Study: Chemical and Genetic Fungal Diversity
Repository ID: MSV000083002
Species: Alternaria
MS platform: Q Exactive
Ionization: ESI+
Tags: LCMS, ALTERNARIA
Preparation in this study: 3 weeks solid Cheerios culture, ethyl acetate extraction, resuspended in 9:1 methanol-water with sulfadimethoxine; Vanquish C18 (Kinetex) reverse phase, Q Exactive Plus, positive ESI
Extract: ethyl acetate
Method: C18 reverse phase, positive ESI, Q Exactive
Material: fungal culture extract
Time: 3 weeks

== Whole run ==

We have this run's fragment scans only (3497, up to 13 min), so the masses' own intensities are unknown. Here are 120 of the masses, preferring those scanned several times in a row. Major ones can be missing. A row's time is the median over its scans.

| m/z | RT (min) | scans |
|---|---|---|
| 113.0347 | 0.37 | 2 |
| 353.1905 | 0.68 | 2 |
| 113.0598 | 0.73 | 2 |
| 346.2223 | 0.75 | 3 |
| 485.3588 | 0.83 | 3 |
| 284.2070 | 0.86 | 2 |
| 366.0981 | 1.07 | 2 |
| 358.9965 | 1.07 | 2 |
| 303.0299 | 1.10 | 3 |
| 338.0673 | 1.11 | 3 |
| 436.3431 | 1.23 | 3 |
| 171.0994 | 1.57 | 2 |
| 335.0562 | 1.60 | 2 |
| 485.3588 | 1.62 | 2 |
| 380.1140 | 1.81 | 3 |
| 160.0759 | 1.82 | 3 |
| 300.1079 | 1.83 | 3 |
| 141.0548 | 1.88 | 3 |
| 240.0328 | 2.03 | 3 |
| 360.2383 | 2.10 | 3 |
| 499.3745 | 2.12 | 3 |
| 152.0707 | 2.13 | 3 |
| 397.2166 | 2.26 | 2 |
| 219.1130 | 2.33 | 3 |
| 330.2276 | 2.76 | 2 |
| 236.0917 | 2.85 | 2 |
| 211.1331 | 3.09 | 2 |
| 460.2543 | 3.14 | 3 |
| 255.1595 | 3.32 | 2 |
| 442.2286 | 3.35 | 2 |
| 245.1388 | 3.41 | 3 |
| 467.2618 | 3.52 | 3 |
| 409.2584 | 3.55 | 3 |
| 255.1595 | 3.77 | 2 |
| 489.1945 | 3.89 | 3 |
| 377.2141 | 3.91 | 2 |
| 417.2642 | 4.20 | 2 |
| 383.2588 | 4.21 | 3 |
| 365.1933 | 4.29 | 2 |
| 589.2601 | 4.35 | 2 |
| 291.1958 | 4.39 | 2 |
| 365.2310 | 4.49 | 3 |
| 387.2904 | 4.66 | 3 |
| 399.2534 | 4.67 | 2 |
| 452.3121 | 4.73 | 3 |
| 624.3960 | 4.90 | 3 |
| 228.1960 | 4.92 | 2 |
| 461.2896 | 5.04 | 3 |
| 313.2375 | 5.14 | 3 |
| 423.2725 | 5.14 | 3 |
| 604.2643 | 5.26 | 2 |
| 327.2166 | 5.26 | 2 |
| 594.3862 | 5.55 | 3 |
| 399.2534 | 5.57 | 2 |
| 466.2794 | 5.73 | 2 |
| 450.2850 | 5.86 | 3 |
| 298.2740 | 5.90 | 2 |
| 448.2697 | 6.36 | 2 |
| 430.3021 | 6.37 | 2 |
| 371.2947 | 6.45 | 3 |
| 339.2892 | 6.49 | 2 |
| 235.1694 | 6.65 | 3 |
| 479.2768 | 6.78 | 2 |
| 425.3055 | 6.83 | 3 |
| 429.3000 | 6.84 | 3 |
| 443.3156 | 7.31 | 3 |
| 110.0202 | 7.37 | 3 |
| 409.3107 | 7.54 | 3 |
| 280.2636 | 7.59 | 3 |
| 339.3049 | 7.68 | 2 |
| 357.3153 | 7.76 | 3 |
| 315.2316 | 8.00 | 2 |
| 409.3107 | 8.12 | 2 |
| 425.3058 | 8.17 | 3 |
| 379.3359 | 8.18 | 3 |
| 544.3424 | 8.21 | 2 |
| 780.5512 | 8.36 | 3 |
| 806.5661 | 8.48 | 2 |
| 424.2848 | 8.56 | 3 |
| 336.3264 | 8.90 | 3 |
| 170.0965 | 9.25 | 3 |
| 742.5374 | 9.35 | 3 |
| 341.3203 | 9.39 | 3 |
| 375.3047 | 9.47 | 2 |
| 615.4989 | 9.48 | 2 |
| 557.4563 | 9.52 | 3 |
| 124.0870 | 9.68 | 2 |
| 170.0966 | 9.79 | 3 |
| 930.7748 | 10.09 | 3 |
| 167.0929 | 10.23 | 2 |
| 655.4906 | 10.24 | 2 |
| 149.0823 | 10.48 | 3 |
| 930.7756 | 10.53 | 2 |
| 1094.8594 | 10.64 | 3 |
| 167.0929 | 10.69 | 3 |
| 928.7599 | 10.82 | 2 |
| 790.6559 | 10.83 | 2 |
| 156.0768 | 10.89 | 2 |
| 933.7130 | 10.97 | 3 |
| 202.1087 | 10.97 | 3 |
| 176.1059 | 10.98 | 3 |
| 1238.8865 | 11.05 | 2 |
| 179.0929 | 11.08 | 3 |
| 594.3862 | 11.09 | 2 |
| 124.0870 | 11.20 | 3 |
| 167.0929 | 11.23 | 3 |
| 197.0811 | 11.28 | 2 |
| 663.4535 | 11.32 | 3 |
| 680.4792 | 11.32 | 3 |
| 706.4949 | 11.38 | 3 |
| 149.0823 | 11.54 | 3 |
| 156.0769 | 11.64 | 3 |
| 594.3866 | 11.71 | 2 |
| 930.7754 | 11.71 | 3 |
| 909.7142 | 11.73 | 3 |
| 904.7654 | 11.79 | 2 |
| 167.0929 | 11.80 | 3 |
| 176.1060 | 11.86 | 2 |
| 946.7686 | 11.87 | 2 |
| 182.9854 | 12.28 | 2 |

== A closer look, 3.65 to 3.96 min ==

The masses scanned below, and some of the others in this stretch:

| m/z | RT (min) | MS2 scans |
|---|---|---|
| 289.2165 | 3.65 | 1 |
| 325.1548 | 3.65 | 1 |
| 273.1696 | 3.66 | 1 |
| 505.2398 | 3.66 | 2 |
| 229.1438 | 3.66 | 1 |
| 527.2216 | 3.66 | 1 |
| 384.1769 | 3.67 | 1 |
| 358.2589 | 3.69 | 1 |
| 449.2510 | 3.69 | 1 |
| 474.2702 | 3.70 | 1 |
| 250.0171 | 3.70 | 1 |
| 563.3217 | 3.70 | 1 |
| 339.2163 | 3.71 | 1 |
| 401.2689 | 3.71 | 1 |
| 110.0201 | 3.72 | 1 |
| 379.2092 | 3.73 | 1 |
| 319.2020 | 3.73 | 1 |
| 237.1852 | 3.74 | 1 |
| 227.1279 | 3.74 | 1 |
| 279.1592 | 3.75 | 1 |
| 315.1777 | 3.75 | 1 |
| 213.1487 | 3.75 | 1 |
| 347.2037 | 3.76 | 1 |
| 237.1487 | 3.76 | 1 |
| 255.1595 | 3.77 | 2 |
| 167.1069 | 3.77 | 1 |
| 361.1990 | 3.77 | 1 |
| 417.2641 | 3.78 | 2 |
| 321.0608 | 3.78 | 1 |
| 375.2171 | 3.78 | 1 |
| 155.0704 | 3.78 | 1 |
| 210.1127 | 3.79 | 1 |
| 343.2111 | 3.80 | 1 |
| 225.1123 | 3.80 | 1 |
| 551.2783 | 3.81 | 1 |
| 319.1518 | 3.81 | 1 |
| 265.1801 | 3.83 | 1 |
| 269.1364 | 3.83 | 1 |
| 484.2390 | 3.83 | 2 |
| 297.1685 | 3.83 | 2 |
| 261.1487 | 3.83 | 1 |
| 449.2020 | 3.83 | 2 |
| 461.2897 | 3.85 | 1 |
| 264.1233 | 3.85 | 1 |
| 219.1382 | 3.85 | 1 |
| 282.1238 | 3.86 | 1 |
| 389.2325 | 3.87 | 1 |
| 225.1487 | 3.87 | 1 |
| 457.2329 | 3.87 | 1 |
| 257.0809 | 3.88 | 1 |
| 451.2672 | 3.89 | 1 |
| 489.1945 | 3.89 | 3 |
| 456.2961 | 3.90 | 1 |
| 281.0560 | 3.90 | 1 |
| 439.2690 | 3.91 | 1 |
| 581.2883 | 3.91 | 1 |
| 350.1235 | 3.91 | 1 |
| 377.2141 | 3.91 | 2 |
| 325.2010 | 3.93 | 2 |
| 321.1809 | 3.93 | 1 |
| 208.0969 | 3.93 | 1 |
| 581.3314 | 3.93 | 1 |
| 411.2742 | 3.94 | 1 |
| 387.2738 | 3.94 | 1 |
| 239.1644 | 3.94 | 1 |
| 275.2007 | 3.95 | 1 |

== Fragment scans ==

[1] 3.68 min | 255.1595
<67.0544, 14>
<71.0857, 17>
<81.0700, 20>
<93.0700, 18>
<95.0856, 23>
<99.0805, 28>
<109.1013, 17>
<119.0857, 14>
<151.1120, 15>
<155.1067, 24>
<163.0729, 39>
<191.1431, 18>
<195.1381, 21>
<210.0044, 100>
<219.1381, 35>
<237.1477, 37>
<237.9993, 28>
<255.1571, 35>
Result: Ion formula probably C14H23O4+. Confidence 0.88.
Peak assignments:
  67.0544: C5H7+
  71.0857: C5H11+
  81.0700: C6H9+
  93.0700: C7H9+
  95.0856: C7H11+
  99.0805: C6H11O+
  109.1013: C8H13+
  119.0857: C9H11+
  151.1120: C10H15O+
  155.1067: C9H15O2+
  191.1431: C13H19O+ (CH2O2 + H2O lost)
  195.1381: C12H19O2+ (C2H4O2 lost)
  219.1381: C14H19O2+ (2 H2O lost)
  255.1571: precursor

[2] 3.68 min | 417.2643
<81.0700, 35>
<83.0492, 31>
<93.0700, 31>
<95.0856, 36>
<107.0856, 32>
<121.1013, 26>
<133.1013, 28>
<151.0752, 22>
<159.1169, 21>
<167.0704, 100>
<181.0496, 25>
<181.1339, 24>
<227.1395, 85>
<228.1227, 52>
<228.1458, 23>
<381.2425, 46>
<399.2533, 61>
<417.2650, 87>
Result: Ion formula probably C25H37O5+. This scan alone may not settle the call. Confidence 0.90.
Peak assignments:
  81.0700: C6H9+
  83.0492: C5H7O+
  93.0700: C7H9+
  95.0856: C7H11+
  107.0856: C8H11+
  151.0752: C9H11O2+
  159.1169: C12H15+
  167.0704: C9H11O3+
  181.0496: C9H9O4+
  381.2425: C25H33O3+ (2 H2O lost)
  399.2533: C25H35O4+ (H2O lost)
  417.2650: precursor

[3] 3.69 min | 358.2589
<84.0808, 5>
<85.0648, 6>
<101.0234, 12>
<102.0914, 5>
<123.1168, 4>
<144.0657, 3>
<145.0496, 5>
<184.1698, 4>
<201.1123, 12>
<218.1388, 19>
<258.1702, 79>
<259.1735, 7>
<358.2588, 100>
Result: Likely formula C19H35NO5 ([M+H]+, ion C19H36NO5+). Confidence 0.99.
Possible structures for C19H35NO5 [M+H]+ (probability):
  CCCCOC(=O)CCC(=O)OCCN1C(C)(C)CC(O)CC1(C)C (in silico), p=0.20
  CC(C)COC(=O)CCC(=O)OCCN1C(C)(C)CC(O)CC1(C)C (in silico), p=0.03
  not listed, p=0.77
Peak assignments:
  84.0808: C5H10N+
  85.0648: C5H9O+
  101.0234: C4H5O3+
  102.0914: C5H12NO+
  144.0657: C6H10NO3+
  145.0496: C6H9O4+
  184.1698: C11H22NO+
  201.1123: C10H17O4+
  218.1388: C10H20NO4+
  258.1702: C13H24NO4+
  358.2588: precursor

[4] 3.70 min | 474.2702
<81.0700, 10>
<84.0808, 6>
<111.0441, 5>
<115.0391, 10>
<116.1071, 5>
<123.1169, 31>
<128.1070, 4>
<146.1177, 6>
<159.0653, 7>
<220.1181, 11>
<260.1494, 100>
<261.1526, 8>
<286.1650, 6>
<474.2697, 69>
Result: Likely formula C23H39NO9 ([M+H]+, ion C23H40NO9+). Confidence 0.92. Likely class: Carboxylic acids and derivatives.
Possible structures for C23H39NO9 [M+H]+ (probability):
  COC(=O)CCC(=O)OCCOCCN1C(C)(C)CC(OC(=O)CCC(=O)OC)CC1(C)C (in silico), p=0.22
  not listed, p=0.78
Peak assignments:
  81.0700: C6H9+
  84.0808: C5H10N+
  111.0441: C6H7O2+
  115.0391: C5H7O3+
  116.1071: C6H14NO+
  128.1070: C7H14NO+
  146.1177: C7H16NO2+
  159.0653: C7H11O4+
  220.1181: C9H18NO5+
  260.1494: C12H22NO5+
  286.1650: C14H24NO5+
  474.2697: precursor

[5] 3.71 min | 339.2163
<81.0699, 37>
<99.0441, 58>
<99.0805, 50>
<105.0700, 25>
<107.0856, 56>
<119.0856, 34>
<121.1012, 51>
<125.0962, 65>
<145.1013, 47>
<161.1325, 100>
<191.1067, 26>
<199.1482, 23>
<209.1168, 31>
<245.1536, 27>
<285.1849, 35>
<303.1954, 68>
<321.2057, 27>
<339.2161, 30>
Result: The ion is C19H31O5+. Confidence 1.00.
Peak assignments:
  81.0699: C6H9+
  99.0441: C5H7O2+
  99.0805: C6H11O+
  105.0700: C8H9+
  107.0856: C8H11+
  119.0856: C9H11+
  125.0962: C8H13O+
  145.1013: C11H13+
  161.1325: C12H17+
  191.1067: C12H15O2+
  209.1168: C12H17O3+
  245.1536: C16H21O2+
  285.1849: C19H25O2+ (3 H2O lost)
  303.1954: C19H27O3+ (2 H2O lost)
  321.2057: C19H29O4+ (H2O lost)
  339.2161: precursor

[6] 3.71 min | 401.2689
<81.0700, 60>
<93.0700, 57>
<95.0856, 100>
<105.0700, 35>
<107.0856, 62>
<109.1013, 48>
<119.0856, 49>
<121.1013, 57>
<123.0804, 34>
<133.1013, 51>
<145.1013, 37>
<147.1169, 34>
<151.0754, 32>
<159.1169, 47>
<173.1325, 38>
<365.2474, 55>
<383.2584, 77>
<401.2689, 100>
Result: The ion is C25H37O4+. Confidence 1.00.
Peak assignments:
  81.0700: C6H9+
  93.0700: C7H9+
  95.0856: C7H11+
  105.0700: C8H9+
  107.0856: C8H11+
  109.1013: C8H13+
  119.0856: C9H11+
  123.0804: C8H11O+
  145.1013: C11H13+
  147.1169: C11H15+
  151.0754: C9H11O2+
  159.1169: C12H15+
  173.1325: C13H17+
  365.2474: C25H33O2+ (2 H2O lost)
  383.2584: C25H35O3+ (H2O lost)
  401.2689: precursor

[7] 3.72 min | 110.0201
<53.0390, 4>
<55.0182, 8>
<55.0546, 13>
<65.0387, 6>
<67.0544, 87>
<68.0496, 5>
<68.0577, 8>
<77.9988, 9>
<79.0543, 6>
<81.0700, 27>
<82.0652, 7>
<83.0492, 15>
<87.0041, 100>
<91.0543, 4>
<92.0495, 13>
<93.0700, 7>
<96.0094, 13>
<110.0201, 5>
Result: Fragments with one fitting formula: 65.0387 C5H5+, 55.0182 C3H3O+.

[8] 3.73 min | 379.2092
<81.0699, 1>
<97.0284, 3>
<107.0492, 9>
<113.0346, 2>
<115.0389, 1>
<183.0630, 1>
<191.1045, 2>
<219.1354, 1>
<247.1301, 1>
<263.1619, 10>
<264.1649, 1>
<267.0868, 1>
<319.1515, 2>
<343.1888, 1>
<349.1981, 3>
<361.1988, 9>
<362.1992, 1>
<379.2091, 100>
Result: Ion formula probably C19H32NaO6+. This ion alone may not settle the call. Confidence 0.51.
Peak assignments:
  81.0699: C6H9+
  97.0284: C5H5O2+
  107.0492: C7H7O+
  115.0389: C5H7O3+
  183.0630: C7H12NaO4+
  191.1045: C10H16NaO2+
  219.1354: C12H20NaO2+
  247.1301: C13H20NaO3+
  263.1619: C14H24NaO3+
  319.1515: C16H24NaO5+ (C3H8O lost)
  349.1981: C18H30NaO5+ (CH2O lost)
  361.1988: C19H30NaO5+ (H2O lost)
  379.2091: precursor

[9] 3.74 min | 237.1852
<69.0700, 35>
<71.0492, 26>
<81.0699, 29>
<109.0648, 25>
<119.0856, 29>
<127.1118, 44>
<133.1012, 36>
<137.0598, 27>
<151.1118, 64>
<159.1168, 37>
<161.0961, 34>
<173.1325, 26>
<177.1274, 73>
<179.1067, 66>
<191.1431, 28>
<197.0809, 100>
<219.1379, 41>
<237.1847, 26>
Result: Likely formula C15H24O2 ([M+H]+, ion C15H25O2+). Confidence 0.75.
Peak assignments:
  69.0700: C5H9+
  71.0492: C4H7O+
  81.0699: C6H9+
  109.0648: C7H9O+
  119.0856: C9H11+
  127.1118: C8H15O+
  137.0598: C8H9O2+
  151.1118: C10H15O+ (C5H10O lost)
  159.1168: C12H15+
  173.1325: C13H17+
  177.1274: C12H17O+ (C3H8O lost)
  179.1067: C11H15O2+ (C4H10 lost)
  191.1431: C13H19O+ (C2H6O lost)
  237.1847: precursor

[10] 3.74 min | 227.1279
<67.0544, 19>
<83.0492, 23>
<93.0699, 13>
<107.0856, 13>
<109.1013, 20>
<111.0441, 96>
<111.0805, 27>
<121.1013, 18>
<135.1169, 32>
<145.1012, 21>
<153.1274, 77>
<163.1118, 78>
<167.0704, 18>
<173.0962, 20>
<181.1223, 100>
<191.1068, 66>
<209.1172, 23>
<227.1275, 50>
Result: Likely formula C12H18O4 ([M+H]+, ion C12H19O4+). Confidence 0.84.
Peak assignments:
  67.0544: C5H7+
  83.0492: C5H7O+
  93.0699: C7H9+
  107.0856: C8H11+
  109.1013: C8H13+
  111.0441: C6H7O2+
  111.0805: C7H11O+
  135.1169: C10H15+ (C2H4O4 lost)
  145.1012: C11H13+
  153.1274: C10H17O+ (C2H2O3 lost)
  163.1118: C11H15O+ (CH2O2 + H2O lost)
  167.0704: C9H11O3+ (C3H8O lost)
  173.0962: C12H13O+ (3 H2O lost)
  181.1223: C11H17O2+ (CH2O2 lost)
  191.1068: C12H15O2+ (2 H2O lost)
  209.1172: C12H17O3+ (H2O lost)
  227.1275: precursor

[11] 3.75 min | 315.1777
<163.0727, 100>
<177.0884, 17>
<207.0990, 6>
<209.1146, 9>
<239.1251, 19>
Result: The ion is C12H23N6O4+. This ion alone may not settle the call. Confidence 0.95.
Peak assignments:
  163.0727: C6H7N6+
  209.1146: C8H13N6O+
  239.1251: C9H15N6O2+ (C3H8O2 lost)

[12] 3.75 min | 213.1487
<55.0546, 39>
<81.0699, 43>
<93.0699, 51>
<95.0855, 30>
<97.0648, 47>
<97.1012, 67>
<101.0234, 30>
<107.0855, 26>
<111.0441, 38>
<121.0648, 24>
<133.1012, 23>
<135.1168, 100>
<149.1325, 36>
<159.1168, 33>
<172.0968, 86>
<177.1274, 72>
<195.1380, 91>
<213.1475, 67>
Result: The ion is C12H21O3+. Confidence 1.00.
Peak assignments:
  55.0546: C4H7+
  81.0699: C6H9+
  93.0699: C7H9+
  95.0855: C7H11+
  97.0648: C6H9O+
  97.1012: C7H13+
  101.0234: C4H5O3+
  107.0855: C8H11+
  111.0441: C6H7O2+
  135.1168: C10H15+ (C2H6O3 lost)
  149.1325: C11H17+ (CH2O2 + H2O lost)
  159.1168: C12H15+ (3 H2O lost)
  177.1274: C12H17O+ (2 H2O lost)
  195.1380: C12H19O2+ (H2O lost)
  213.1475: precursor

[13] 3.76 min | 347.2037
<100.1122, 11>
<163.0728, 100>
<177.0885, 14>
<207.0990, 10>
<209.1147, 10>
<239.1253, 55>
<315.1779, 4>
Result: [M+H]+ of C13H26N6O5; best candidate, uncertain: COCNc1nc(N(COC)COC)nc(N(COC)COC)n1. Confidence 0.69. Likely class: Triazines.
Possible structures for C13H26N6O5 [M+H]+ (probability):
  COCNc1nc(N(COC)COC)nc(N(COC)COC)n1, p=0.69
  not listed, p=0.31
Peak assignments:
  100.1122: C6H14N+
  163.0728: C6H7N6+
  177.0885: C7H9N6+
  315.1779: C12H23N6O4+ (CH4O lost)

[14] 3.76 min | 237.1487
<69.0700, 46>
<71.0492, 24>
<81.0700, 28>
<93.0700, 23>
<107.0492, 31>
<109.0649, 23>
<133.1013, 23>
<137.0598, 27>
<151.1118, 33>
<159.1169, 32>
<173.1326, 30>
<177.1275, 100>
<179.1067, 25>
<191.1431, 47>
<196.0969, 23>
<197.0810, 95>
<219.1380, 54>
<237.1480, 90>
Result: The ion is C14H21O3+. Confidence 1.00.
Peak assignments:
  69.0700: C5H9+
  71.0492: C4H7O+
  81.0700: C6H9+
  93.0700: C7H9+
  107.0492: C7H7O+
  109.0649: C7H9O+
  137.0598: C8H9O2+
  151.1118: C10H15O+ (C4H6O2 lost)
  159.1169: C12H15+ (C2H6O3 lost)
  173.1326: C13H17+ (CH2O2 + H2O lost)
  177.1275: C12H17O+ (C2H4O2 lost)
  179.1067: C11H15O2+ (C3H6O lost)
  191.1431: C13H19O+ (CH2O2 lost)
  219.1380: C14H19O2+ (H2O lost)
  237.1480: precursor

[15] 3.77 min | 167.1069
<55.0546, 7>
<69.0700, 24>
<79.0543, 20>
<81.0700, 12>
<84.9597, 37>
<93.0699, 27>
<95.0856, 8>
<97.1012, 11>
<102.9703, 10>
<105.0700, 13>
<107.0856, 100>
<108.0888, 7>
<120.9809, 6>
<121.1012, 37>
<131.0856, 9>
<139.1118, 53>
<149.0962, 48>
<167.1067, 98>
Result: Likely formula C10H14O2 ([M+H]+, ion C10H15O2+). Confidence 0.75.
Peak assignments:
  55.0546: C4H7+
  69.0700: C5H9+ (C5H6O2 lost)
  79.0543: C6H7+ (C4H8O2 lost)
  81.0700: C6H9+ (C4H6O2 lost)
  93.0699: C7H9+ (C3H6O2 lost)
  95.0856: C7H11+ (C3H4O2 lost)
  97.1012: C7H13+ (C3H2O2 lost)
  105.0700: C8H9+ (C2H6O2 lost)
  107.0856: C8H11+ (C2H4O2 lost)
  131.0856: C10H11+ (2 H2O lost)
  139.1118: C9H15O+ (CO lost)
  149.0962: C10H13O+ (H2O lost)
  167.1067: precursor

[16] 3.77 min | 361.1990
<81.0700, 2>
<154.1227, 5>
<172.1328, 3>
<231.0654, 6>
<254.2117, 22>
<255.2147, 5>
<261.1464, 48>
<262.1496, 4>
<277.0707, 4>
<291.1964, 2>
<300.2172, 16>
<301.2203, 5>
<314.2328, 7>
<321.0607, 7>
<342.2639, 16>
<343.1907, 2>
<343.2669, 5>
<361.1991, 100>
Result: Ion formula probably C19H30NaO5+.

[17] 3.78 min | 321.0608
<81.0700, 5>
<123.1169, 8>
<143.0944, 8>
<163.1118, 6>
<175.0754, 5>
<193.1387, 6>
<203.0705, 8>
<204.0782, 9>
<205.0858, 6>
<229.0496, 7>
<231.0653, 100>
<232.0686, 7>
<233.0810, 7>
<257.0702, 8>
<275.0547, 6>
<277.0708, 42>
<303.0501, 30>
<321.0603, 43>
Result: Tentatively alternarian acid, COc1cc(O)c(C(=O)O)c(-c2c(C)cc(C(=O)O)oc2=O)c1 or a related isomer (C15H12O8, [M+H]+). Confidence 0.54.
Possible structures for C15H12O8 [M+H]+ (probability):
  alternarian acid, COc1cc(O)c(C(=O)O)c(-c2c(C)cc(C(=O)O)oc2=O)c1, p=0.09
  Alternatain B, COc1cc(O)c(C(=O)O)c(-c2cc(=O)oc(C(=O)O)c2C)c1, p=0.05
  not listed, p=0.86
Peak assignments:
  175.0754: C11H11O2+
  203.0705: C12H11O3+
  205.0858: C12H13O3+
  229.0496: C13H9O4+ (C2H4O4 lost)
  231.0653: C13H11O4+ (C2H2O4 lost)
  233.0810: C13H13O4+ (C2O4 lost)
  275.0547: C14H11O6+ (CH2O2 lost)
  277.0708: C14H13O6+ (CO2 lost)
  303.0501: C15H11O7+ (H2O lost)
  321.0603: precursor

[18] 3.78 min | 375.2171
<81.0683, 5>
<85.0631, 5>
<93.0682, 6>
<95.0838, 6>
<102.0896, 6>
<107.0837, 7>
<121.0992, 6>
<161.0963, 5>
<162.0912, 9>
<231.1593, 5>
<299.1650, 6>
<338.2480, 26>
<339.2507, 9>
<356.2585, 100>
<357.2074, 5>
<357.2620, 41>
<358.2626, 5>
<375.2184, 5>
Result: Ion formula probably C22H31O5+. Some main peaks are unassigned, so the spectrum may be mixed.

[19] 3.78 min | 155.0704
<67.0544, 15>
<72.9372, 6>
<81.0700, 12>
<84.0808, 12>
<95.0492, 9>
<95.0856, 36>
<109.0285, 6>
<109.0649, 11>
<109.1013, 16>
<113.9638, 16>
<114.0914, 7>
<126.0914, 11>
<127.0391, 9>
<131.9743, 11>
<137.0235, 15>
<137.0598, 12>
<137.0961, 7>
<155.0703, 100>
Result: Mass differences fit H2O to 137.0598, CH2O2 to 109.0649, C2H4O2 to 95.0492, C2H2O3 to 81.0700. Fragments with one fitting formula: 137.0598 C8H9O2+, 127.0391 C6H7O3+, 109.0649 C7H9O+, 109.0285 C6H5O2+, 95.0856 C7H11+, 95.0492 C6H7O+, 81.0700 C6H9+, 67.0544 C5H7+.

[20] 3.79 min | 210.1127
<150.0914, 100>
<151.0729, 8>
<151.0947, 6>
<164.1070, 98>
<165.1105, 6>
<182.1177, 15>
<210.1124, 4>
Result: The ion is C11H16NO3+. Confidence 1.00.
Peak assignments:
  150.0914: C9H12NO+ (C2H4O2 lost)
  164.1070: C10H14NO+ (CH2O2 lost)
  182.1177: C10H16NO2+ (CO lost)
  210.1124: precursor

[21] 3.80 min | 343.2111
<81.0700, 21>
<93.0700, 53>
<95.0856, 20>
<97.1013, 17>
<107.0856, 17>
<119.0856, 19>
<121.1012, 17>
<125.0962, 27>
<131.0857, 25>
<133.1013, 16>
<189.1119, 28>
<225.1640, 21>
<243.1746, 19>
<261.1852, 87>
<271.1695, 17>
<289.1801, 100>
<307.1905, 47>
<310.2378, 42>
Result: Mass differences fit 2 H2O to 307.1905, 3 H2O to 289.1801. Fragments with one fitting formula: 131.0857 C10H11+, 125.0962 C8H13O+, 119.0856 C9H11+, 107.0856 C8H11+, 97.1013 C7H13+, 95.0856 C7H11+, 93.0700 C7H9+, 81.0700 C6H9+.

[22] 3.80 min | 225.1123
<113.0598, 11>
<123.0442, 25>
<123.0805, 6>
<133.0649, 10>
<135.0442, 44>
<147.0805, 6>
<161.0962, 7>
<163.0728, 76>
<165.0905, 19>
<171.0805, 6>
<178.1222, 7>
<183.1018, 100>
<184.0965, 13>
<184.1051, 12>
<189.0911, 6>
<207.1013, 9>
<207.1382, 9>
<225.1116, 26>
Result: Likely formula C12H16O4 ([M+H]+, ion C12H17O4+). Confidence 0.86.
Peak assignments:
  113.0598: C6H9O2+
  123.0442: C7H7O2+
  123.0805: C8H11O+
  133.0649: C9H9O+ (C3H8O3 lost)
  135.0442: C8H7O2+ (C4H10O2 lost)
  147.0805: C10H11O+ (C2H6O3 lost)
  161.0962: C11H13O+ (CH2O2 + H2O lost)
  165.0905: C10H13O2+ (C2H4O2 lost)
  171.0805: C12H11O+ (3 H2O lost)
  183.1018: C10H15O3+ (C2H2O lost)
  189.0911: C12H13O2+ (2 H2O lost)
  207.1013: C12H15O3+ (H2O lost)
  225.1116: precursor

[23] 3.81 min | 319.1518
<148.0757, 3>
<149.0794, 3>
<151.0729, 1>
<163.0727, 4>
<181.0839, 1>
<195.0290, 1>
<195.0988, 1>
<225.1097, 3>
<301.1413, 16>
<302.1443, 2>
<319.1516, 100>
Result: Ion formula probably C16H24NaO5+. This scan alone may not settle the call. Confidence 0.78.
Peak assignments:
  151.0729: C7H12NaO2+
  163.0727: C8H12NaO2+
  181.0839: C8H14NaO3+
  195.0988: C9H16NaO3+
  225.1097: C10H18NaO4+ (C6H6O lost)
  301.1413: C16H22NaO4+ (H2O lost)
  319.1516: precursor

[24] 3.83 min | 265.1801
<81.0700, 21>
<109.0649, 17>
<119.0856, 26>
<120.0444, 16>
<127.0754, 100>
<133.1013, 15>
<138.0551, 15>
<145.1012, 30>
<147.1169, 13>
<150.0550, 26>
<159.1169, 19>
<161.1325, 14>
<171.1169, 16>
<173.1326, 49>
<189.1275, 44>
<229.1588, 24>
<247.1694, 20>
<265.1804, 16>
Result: The ion is C16H25O3+. Confidence 1.00.
Peak assignments:
  81.0700: C6H9+
  109.0649: C7H9O+
  119.0856: C9H11+
  127.0754: C7H11O2+
  145.1012: C11H13+
  147.1169: C11H15+
  159.1169: C12H15+
  161.1325: C12H17+
  171.1169: C13H15+
  173.1326: C13H17+ (C3H8O3 lost)
  189.1275: C13H17O+ (C3H8O2 lost)
  229.1588: C16H21O+ (2 H2O lost)
  247.1694: C16H23O2+ (H2O lost)
  265.1804: precursor

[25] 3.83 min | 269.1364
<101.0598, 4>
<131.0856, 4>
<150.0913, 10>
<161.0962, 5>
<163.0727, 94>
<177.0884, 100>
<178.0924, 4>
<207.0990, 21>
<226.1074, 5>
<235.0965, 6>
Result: Ion formula probably C12H22NaO5+. This ion alone may not settle the call. Confidence 0.64.
Peak assignments:
  101.0598: C5H9O2+
  131.0856: C10H11+
  161.0962: C11H13O+
  163.0727: C8H12NaO2+
  177.0884: C9H14NaO2+ (C3H8O3 lost)
  207.0990: C10H16NaO3+ (C2H6O2 lost)

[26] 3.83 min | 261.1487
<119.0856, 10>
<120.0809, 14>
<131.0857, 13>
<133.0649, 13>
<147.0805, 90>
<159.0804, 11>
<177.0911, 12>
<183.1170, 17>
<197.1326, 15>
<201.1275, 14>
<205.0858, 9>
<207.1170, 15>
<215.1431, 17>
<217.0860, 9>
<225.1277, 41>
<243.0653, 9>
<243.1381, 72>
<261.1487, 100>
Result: Level 4: C16H21O3+.
Peak assignments:
  119.0856: C9H11+
  131.0857: C10H11+
  133.0649: C9H9O+
  147.0805: C10H11O+
  159.0804: C11H11O+
  177.0911: C11H13O2+ (C5H8O lost)
  183.1170: C14H15+ (C2H6O3 lost)
  197.1326: C15H17+ (CH2O2 + H2O lost)
  201.1275: C14H17O+ (C2H4O2 lost)
  205.0858: C12H13O3+ (C4H8 lost)
  207.1170: C16H15+ (3 H2O lost)
  215.1431: C15H19O+ (CH2O2 lost)
  217.0860: C13H13O3+ (C3H8 lost)
  225.1277: C16H17O+ (2 H2O lost)
  243.1381: C16H19O2+ (H2O lost)
  261.1487: precursor

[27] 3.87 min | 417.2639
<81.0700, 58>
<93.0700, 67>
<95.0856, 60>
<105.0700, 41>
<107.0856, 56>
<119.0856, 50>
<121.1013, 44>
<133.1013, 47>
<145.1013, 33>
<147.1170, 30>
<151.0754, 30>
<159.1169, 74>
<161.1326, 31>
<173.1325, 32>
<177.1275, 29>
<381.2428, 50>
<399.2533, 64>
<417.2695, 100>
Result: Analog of terpestacin (CC1=CCC2(C)C(=O)C(=O)C(=C(C)CO)C2CCC(C)C(O)CCC(C)=CCC1); mass difference +13.9793, +O -H2. Ion C25H37O5+, neutral C25H36O5. The formula is firmer than the structure.
Peak assignments:
  81.0700: C6H9+
  93.0700: C7H9+
  95.0856: C7H11+
  105.0700: C8H9+
  107.0856: C8H11+
  119.0856: C9H11+
  145.1013: C11H13+
  147.1170: C11H15+
  151.0754: C9H11O2+
  159.1169: C12H15+
  161.1326: C12H17+
  173.1325: C13H17+
  381.2428: C25H33O3+ (2 H2O lost)
  399.2533: C25H35O4+ (H2O lost)

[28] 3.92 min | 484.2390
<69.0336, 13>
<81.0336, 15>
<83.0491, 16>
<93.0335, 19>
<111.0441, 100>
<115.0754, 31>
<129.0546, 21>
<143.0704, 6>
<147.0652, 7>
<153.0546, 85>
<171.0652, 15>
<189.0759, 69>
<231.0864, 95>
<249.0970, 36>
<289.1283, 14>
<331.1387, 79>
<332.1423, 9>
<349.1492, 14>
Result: Likely formula C20H34O12 ([M+NH4]+, ion C20H38NO12+). Confidence 1.00.
Peak assignments:
  69.0336: C4H5O+
  81.0336: C5H5O+
  83.0491: C5H7O+
  93.0335: C6H5O+
  111.0441: C6H7O2+
  115.0754: C6H11O2+
  129.0546: C6H9O3+
  143.0704: C7H11O3+
  147.0652: C6H11O4+
  153.0546: C8H9O3+
  171.0652: C8H11O4+
  189.0759: C8H13O5+
  231.0864: C10H15O6+
  249.0970: C10H17O7+
  289.1283: C13H21O7+
  349.1492: C15H25O9+

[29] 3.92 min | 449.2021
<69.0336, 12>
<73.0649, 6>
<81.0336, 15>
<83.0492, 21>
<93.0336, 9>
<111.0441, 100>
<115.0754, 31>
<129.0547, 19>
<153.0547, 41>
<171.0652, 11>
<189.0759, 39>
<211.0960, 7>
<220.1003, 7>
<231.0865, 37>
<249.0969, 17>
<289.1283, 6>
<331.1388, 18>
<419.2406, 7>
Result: Appears at about the same time as scan 28, and together they fit one molecule, C20H34O12, as [M+NH4]+ there and [M+H-H2O]+ here. The ion is then C20H33O11+.
Peak assignments:
  69.0336: C4H5O+
  73.0649: C4H9O+
  81.0336: C5H5O+
  83.0492: C5H7O+
  93.0336: C6H5O+
  111.0441: C6H7O2+
  115.0754: C6H11O2+
  129.0547: C6H9O3+
  153.0547: C8H9O3+
  171.0652: C8H11O4+
  189.0759: C8H13O5+
  211.0960: C11H15O4+
  231.0865: C10H15O6+
  249.0969: C10H17O7+
  289.1283: C13H21O7+
  331.1388: C15H23O8+

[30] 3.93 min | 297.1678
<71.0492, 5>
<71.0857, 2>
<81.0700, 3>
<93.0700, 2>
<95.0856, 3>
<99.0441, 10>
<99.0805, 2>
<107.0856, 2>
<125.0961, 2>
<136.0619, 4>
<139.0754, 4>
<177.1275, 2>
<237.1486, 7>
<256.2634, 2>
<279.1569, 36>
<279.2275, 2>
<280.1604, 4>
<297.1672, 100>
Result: Ion formula probably C14H26NaO5+. Confidence 0.59.
Peak assignments:
  71.0492: C4H7O+
  71.0857: C5H11+
  81.0700: C6H9+
  93.0700: C7H9+
  95.0856: C7H11+
  99.0441: C5H7O2+
  99.0805: C6H11O+
  107.0856: C8H11+
  125.0961: C8H13O+
  139.0754: C8H11O2+
  177.1275: C12H17O+
  237.1486: C14H21O3+
  279.1569: C14H24NaO4+ (H2O lost)
  297.1672: precursor

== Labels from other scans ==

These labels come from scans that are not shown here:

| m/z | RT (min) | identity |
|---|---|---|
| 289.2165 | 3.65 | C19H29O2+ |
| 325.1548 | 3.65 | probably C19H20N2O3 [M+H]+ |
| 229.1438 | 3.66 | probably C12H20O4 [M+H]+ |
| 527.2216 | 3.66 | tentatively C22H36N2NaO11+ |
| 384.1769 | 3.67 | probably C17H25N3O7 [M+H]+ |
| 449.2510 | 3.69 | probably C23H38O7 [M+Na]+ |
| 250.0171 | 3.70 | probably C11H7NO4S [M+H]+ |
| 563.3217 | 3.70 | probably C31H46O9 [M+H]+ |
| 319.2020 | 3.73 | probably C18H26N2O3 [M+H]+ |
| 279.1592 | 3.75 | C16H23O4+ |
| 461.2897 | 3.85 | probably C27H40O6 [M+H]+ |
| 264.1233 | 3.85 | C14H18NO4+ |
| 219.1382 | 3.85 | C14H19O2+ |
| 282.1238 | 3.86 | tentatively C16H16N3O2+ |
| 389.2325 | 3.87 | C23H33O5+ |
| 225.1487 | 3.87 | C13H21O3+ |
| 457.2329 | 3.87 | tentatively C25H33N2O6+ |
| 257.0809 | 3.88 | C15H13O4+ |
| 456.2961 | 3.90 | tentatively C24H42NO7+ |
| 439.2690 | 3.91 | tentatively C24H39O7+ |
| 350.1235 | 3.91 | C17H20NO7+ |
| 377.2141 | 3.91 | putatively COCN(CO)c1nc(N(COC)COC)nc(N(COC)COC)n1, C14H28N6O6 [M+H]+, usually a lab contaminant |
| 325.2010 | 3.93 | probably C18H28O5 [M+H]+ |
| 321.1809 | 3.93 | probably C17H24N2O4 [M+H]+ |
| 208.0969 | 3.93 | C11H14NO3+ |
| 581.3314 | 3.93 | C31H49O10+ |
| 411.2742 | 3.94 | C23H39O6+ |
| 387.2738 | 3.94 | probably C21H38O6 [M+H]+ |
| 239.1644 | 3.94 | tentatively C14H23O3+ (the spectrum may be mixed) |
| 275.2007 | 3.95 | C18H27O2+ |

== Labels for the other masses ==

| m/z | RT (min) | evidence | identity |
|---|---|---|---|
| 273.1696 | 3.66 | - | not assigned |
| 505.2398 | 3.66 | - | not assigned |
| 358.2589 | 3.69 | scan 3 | probably C19H35NO5 [M+H]+ |
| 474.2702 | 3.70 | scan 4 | probably C23H39NO9 [M+H]+ |
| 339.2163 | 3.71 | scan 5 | C19H31O5+ |
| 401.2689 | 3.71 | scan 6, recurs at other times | C25H37O4+ (perhaps background, or a peak's tail) |
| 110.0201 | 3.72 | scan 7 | not assigned |
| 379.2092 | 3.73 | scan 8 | tentatively C19H32NaO6+ |
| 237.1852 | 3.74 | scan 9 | probably C15H24O2 [M+H]+ |
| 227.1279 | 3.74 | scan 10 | probably C12H18O4 [M+H]+ |
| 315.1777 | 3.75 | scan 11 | probably C12H23N6O4+ |
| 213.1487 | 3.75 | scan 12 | C12H21O3+ |
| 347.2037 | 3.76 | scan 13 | tentatively COCNc1nc(N(COC)COC)nc(N(COC)COC)n1, C13H26N6O5 [M+H]+, usually a lab contaminant |
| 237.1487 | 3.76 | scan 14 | C14H21O3+ |
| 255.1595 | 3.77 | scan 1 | tentatively C14H23O4+ |
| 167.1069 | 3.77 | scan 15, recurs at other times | probably C10H14O2 [M+H]+ (perhaps background, or a peak's tail) |
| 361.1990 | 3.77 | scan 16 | tentatively C19H30NaO5+ |
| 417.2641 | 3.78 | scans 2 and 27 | tentatively C25H37O5+ |
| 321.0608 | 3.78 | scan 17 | tentatively alternarian acid or an isomer, C15H12O8 [M+H]+ |
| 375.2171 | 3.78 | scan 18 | tentatively C22H31O5+ (the spectrum may be mixed) |
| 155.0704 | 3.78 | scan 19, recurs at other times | not assigned (perhaps background, or a peak's tail) |
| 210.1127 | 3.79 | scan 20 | C11H16NO3+ |
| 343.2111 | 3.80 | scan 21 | not assigned |
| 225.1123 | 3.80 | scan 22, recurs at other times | probably C12H16O4 [M+H]+ (perhaps background, or a peak's tail) |
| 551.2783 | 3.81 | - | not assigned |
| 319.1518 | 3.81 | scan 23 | tentatively C16H24NaO5+ |
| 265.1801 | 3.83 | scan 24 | C16H25O3+ |
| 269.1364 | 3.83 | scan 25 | tentatively C12H22NaO5+ |
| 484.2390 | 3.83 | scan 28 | probably C20H34O12 [M+NH4]+ |
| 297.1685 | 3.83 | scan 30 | tentatively C14H26NaO5+ |
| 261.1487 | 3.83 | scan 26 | C16H21O3+ |
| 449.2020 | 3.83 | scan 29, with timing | probably [M+H-H2O]+ of the molecule that gives 484.2390 (C20H34O12) |
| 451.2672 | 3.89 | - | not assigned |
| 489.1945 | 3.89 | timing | probably [M+Na]+ of the molecule that gives 484.2390 (C20H34O12) |
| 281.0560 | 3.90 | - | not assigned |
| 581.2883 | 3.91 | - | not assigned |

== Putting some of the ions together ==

- At 3.83 min, 3 masses probably come from one molecule, C20H34O12: 484.2390 [M+NH4]+, 489.1945 [M+Na]+ and 449.2020 [M+H-H2O]+.